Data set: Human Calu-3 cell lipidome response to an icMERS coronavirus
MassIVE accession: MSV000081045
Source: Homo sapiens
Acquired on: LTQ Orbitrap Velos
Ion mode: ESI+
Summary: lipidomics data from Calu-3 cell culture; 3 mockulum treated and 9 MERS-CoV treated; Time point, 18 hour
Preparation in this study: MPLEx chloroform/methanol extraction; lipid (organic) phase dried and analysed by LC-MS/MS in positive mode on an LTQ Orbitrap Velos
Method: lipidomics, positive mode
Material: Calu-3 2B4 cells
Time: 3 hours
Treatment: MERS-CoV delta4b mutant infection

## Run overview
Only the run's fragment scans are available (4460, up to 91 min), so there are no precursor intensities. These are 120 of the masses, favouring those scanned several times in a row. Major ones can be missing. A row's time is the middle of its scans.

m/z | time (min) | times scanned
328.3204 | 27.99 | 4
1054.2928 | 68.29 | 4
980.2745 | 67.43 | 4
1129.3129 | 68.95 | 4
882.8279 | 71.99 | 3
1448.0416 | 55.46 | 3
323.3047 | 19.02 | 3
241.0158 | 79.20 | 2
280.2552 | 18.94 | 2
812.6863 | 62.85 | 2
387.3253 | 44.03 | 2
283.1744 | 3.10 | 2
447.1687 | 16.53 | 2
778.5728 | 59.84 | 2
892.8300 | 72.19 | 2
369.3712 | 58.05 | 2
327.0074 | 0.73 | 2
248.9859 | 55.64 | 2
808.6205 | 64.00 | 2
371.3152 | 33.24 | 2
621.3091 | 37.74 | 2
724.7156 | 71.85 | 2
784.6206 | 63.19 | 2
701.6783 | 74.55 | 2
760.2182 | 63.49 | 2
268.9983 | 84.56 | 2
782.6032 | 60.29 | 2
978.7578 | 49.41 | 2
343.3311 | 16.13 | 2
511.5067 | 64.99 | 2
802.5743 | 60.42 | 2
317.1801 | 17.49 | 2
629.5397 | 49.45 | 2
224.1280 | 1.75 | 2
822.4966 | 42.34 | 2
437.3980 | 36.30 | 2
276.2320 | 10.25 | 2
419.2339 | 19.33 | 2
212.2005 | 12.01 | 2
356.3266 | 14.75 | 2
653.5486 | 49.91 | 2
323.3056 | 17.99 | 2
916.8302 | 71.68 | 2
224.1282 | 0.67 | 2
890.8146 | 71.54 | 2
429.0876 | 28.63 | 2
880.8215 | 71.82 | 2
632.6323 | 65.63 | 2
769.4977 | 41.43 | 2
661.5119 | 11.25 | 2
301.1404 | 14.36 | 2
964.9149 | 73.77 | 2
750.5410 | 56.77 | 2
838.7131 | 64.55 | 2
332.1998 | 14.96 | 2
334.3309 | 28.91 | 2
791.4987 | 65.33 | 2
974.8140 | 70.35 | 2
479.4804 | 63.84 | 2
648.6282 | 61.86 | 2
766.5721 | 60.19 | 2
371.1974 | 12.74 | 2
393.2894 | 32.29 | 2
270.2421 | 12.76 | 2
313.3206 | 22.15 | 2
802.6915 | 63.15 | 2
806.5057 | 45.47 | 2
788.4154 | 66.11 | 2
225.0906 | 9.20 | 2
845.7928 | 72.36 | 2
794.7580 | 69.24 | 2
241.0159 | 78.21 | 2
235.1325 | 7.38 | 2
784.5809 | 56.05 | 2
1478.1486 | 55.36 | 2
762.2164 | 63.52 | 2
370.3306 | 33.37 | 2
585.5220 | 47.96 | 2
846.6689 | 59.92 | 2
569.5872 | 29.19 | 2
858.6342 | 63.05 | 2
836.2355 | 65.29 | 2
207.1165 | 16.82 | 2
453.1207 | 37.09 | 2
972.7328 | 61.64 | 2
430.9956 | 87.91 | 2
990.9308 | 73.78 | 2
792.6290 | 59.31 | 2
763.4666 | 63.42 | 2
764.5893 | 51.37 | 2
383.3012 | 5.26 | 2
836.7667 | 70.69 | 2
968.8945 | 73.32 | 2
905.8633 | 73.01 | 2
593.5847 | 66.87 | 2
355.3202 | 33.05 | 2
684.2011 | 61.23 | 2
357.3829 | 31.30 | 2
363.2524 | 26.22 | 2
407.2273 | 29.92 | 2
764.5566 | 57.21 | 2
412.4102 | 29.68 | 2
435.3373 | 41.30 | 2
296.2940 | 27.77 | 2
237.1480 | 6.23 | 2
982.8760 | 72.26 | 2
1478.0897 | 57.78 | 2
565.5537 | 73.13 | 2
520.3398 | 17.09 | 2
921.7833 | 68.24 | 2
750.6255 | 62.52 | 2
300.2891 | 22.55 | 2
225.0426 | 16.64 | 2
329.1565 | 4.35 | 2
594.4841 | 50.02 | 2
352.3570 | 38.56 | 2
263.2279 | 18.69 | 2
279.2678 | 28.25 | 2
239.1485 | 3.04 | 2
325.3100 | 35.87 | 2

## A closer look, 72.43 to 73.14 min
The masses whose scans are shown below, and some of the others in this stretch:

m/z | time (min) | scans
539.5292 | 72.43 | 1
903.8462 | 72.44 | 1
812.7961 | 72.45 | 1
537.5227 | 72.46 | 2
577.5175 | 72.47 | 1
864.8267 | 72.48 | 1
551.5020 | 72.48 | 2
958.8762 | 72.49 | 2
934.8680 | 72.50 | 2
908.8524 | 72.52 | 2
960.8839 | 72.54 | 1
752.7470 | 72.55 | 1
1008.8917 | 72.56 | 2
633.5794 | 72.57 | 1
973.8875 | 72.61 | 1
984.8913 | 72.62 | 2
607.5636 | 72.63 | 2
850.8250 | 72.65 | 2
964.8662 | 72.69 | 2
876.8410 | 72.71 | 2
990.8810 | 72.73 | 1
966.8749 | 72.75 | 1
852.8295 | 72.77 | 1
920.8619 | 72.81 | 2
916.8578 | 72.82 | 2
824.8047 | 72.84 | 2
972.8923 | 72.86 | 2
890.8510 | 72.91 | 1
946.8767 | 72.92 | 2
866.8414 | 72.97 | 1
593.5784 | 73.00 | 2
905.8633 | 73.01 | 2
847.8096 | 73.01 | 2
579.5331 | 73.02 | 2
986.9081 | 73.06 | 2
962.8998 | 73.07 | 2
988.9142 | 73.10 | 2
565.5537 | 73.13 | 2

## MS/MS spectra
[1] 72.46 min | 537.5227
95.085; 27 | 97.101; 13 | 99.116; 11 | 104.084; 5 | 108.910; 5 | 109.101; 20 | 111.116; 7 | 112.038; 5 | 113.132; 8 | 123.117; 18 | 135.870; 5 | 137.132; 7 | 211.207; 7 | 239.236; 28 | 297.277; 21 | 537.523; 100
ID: Best ion formula, uncertain: C35H69O3+.
Annotated peaks:
537.523: precursor
297.277: C19H37O2+
239.236: C16H31O+
137.132: C10H17+
123.117: C9H15+
113.132: C8H17+
111.116: C8H15+
109.101: C8H13+
99.116: C7H15+
97.101: C7H13+
95.085: C7H11+

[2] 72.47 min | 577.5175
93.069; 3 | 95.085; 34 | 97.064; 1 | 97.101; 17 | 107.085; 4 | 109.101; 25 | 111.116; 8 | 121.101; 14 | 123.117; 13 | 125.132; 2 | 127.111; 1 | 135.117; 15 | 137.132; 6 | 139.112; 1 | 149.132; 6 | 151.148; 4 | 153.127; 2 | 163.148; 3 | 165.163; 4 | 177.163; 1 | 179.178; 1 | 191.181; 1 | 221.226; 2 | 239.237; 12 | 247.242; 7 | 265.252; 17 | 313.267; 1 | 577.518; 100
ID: Ion formula C37H69O4+; adduct and structure open. Likely class: Glycerolipids.
Annotated peaks:
577.518: precursor
265.252: C18H33O+
247.242: C18H31+
239.237: C16H31O+
221.226: C16H29+
165.163: C12H21+
163.148: C12H19+
153.127: C10H17O+
151.148: C11H19+
149.132: C11H17+
137.132: C10H17+
135.117: C10H15+
125.132: C9H17+
123.117: C9H15+
121.101: C9H13+
111.116: C8H15+
109.101: C8H13+
107.085: C8H11+
97.101: C7H13+
95.085: C7H11+
93.069: C7H9+

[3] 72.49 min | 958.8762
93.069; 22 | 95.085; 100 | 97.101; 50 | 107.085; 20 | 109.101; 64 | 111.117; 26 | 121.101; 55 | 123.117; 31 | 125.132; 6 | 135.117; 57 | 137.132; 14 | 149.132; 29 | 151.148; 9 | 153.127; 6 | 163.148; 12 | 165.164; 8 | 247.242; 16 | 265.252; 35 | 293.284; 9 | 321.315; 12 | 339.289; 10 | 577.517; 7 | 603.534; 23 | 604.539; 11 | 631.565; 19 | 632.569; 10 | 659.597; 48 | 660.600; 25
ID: Lipid: TG 58:3 (C61H112O6, [M+NH4]+).
Annotated peaks:
659.597: C43H79O4+
631.565: C41H75O4+
603.534: C39H71O4+
577.517: C37H69O4+
339.289: C21H39O3+
321.315: C22H41O+
293.284: C20H37O+
265.252: C18H33O+
247.242: C18H31+
165.164: C12H21+
163.148: C12H19+
153.127: C10H17O+
151.148: C11H19+
149.132: C11H17+
137.132: C10H17+
135.117: C10H15+
125.132: C9H17+
123.117: C9H15+
121.101: C9H13+
111.117: C8H15+
109.101: C8H13+
107.085: C8H11+
97.101: C7H13+
95.085: C7H11+
93.069: C7H9+

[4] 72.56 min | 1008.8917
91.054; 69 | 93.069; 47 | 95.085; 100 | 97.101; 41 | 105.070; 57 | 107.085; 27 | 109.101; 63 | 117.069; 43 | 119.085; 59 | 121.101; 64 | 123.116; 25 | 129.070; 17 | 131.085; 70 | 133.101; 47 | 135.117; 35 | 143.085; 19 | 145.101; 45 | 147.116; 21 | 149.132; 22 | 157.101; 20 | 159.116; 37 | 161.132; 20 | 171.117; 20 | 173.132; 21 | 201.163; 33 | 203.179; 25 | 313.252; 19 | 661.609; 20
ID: Likely formula C65H114O6 ([M+NH4]+, ion C65H118NO6+). Likely class: Glycerolipids.
Annotated peaks:
661.609: C43H81O4+
313.252: C22H33O+
203.179: C15H23+
201.163: C15H21+
173.132: C13H17+
171.117: C13H15+
161.132: C12H17+
159.116: C12H15+
157.101: C12H13+
149.132: C11H17+
147.116: C11H15+
145.101: C11H13+
143.085: C11H11+
135.117: C10H15+
133.101: C10H13+
131.085: C10H11+
129.070: C10H9+
123.116: C9H15+
121.101: C9H13+
119.085: C9H11+
117.069: C9H9+
109.101: C8H13+
107.085: C8H11+
105.070: C8H9+
97.101: C7H13+
95.085: C7H11+
93.069: C7H9+
91.054: C7H7+

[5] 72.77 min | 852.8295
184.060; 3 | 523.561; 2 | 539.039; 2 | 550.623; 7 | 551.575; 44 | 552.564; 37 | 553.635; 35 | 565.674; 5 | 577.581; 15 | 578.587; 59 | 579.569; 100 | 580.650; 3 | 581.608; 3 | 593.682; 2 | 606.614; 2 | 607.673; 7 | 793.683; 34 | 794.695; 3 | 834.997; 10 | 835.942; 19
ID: Best ion formula, uncertain: C54H108NO5+. What was isolated is the M+2 isotope of that ion.

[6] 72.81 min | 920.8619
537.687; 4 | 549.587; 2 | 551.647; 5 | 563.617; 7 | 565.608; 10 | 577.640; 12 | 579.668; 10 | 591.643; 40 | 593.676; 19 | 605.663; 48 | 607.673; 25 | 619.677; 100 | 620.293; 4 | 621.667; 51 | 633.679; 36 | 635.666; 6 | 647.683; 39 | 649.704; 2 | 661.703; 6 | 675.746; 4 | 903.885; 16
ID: Best ion formula, uncertain: C58H114NO6+. A better scan would help confirm this.
Annotated peaks:
619.677: C43H87O+
607.673: C42H87O+
591.643: C41H83O+

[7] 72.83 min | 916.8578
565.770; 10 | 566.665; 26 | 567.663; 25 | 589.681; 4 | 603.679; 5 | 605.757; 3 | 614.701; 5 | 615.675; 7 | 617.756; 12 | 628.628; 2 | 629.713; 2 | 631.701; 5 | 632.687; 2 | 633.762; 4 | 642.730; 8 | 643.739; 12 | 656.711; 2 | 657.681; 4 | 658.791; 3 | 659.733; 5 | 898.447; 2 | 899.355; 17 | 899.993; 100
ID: Best ion formula, uncertain: C59H112NO5+. What was isolated is the M+2 isotope of that ion.

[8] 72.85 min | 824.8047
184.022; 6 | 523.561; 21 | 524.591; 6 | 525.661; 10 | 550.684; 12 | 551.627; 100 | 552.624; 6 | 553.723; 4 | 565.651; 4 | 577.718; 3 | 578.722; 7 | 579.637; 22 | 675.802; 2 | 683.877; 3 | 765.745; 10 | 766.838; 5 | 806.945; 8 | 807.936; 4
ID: Best ion formula, uncertain: C52H106NO5+. A better scan would help confirm this.

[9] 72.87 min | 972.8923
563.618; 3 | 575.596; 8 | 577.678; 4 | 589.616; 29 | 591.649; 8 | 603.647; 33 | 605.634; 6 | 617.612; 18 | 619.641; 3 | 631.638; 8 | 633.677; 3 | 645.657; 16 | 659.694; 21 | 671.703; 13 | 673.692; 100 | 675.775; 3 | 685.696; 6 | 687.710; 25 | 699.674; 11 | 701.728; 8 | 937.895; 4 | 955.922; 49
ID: Best ion formula, uncertain: C62H118NO6+.

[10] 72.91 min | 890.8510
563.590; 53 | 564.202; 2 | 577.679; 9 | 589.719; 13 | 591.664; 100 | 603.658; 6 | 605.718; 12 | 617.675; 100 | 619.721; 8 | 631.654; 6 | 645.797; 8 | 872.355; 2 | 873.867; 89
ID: Best ion formula, uncertain: C57H112NO5+. A better scan would help confirm this.

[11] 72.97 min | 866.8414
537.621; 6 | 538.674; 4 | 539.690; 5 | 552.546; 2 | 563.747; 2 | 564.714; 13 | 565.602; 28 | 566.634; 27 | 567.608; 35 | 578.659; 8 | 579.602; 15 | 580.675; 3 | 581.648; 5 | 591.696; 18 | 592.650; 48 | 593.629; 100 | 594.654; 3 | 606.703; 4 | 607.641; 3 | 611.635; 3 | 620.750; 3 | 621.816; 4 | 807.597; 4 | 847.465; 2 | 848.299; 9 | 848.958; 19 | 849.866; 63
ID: Best ion formula, uncertain: C55H110NO5+. What was isolated is the M+2 isotope of that ion.

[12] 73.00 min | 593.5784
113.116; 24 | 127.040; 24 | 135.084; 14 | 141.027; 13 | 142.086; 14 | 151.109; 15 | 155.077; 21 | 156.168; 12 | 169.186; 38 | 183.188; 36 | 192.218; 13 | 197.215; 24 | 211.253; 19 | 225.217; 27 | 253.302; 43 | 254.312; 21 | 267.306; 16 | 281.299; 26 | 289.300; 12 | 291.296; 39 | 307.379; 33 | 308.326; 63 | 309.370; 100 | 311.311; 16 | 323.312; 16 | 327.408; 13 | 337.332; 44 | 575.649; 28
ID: No confident match or formula.

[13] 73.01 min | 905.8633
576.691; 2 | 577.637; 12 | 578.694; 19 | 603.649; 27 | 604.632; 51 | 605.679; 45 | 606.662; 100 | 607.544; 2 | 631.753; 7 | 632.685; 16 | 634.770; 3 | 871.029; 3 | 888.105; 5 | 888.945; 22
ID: Best ion formula, uncertain: C57H113N2O5+. A better scan would help confirm this.

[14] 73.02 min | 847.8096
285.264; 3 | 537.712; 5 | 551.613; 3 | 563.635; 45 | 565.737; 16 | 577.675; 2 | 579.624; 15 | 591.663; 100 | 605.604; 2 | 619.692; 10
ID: Best ion formula, uncertain: C55H107O5+. A better scan would help confirm this.

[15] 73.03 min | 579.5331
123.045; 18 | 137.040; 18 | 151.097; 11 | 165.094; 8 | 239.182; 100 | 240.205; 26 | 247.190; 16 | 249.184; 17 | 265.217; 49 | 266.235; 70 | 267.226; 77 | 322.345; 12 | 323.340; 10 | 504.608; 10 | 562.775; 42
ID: Ion formula C37H71O4+; adduct and structure open. A better scan would help confirm this.

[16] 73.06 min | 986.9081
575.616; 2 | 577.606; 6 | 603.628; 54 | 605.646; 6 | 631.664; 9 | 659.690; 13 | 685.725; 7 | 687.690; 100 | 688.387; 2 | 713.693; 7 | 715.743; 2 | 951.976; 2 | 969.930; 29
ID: Best ion formula, uncertain: C63H120NO6+.

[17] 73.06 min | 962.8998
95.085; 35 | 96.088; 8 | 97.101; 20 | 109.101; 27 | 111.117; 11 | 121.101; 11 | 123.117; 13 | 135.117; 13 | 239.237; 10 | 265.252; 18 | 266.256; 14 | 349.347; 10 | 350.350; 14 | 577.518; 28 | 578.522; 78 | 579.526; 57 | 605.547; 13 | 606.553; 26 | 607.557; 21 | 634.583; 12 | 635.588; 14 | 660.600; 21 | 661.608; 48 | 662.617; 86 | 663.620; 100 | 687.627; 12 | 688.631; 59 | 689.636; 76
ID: Best ion formula, uncertain: C61H118NO6+. What was isolated is the M+2 isotope of that ion.

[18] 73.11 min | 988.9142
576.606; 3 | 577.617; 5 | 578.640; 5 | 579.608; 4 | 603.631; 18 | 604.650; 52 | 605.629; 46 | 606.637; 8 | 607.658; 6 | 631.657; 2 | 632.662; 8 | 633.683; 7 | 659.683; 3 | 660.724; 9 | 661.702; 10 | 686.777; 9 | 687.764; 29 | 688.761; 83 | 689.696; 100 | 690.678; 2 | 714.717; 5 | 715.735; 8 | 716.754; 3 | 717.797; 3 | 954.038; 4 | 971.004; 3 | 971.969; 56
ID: Best ion formula, uncertain: C63H120NO6+. What was isolated is the M+2 isotope of that ion.

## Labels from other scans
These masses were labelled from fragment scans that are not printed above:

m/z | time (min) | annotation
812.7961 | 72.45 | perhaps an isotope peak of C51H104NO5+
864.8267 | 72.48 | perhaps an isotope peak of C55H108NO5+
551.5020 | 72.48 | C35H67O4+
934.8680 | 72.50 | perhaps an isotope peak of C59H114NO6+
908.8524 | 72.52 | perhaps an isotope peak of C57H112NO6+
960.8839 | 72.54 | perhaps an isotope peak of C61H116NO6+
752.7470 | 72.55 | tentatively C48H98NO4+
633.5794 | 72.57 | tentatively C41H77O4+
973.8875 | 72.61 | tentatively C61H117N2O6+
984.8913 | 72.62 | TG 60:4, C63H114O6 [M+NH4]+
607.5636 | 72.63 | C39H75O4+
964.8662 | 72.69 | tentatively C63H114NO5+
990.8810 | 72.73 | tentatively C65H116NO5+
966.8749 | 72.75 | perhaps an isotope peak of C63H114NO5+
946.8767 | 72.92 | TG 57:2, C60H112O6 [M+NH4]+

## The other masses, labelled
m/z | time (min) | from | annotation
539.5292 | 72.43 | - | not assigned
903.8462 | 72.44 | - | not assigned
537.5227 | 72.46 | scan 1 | tentatively C35H69O3+
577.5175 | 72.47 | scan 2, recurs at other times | C37H69O4+ (perhaps background, or a peak's tail)
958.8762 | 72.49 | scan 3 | TG 58:3, C61H112O6 [M+NH4]+
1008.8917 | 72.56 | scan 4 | probably C65H114O6 [M+NH4]+
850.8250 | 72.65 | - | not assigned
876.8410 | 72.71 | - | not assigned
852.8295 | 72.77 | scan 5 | perhaps an isotope peak of C54H108NO5+
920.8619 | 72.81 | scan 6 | tentatively C58H114NO6+
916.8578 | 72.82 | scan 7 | perhaps an isotope peak of C59H112NO5+
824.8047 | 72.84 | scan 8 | tentatively C52H106NO5+
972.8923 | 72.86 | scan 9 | tentatively C62H118NO6+
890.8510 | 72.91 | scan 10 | tentatively C57H112NO5+
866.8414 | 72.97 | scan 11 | perhaps an isotope peak of C55H110NO5+
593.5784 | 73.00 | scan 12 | not assigned
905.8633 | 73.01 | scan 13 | tentatively C57H113N2O5+
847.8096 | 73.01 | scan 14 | tentatively C55H107O5+
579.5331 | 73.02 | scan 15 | probably C37H71O4+
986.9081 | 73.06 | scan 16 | tentatively C63H120NO6+
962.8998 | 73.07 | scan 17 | perhaps an isotope peak of C61H118NO6+
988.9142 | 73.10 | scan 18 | perhaps an isotope peak of C63H120NO6+
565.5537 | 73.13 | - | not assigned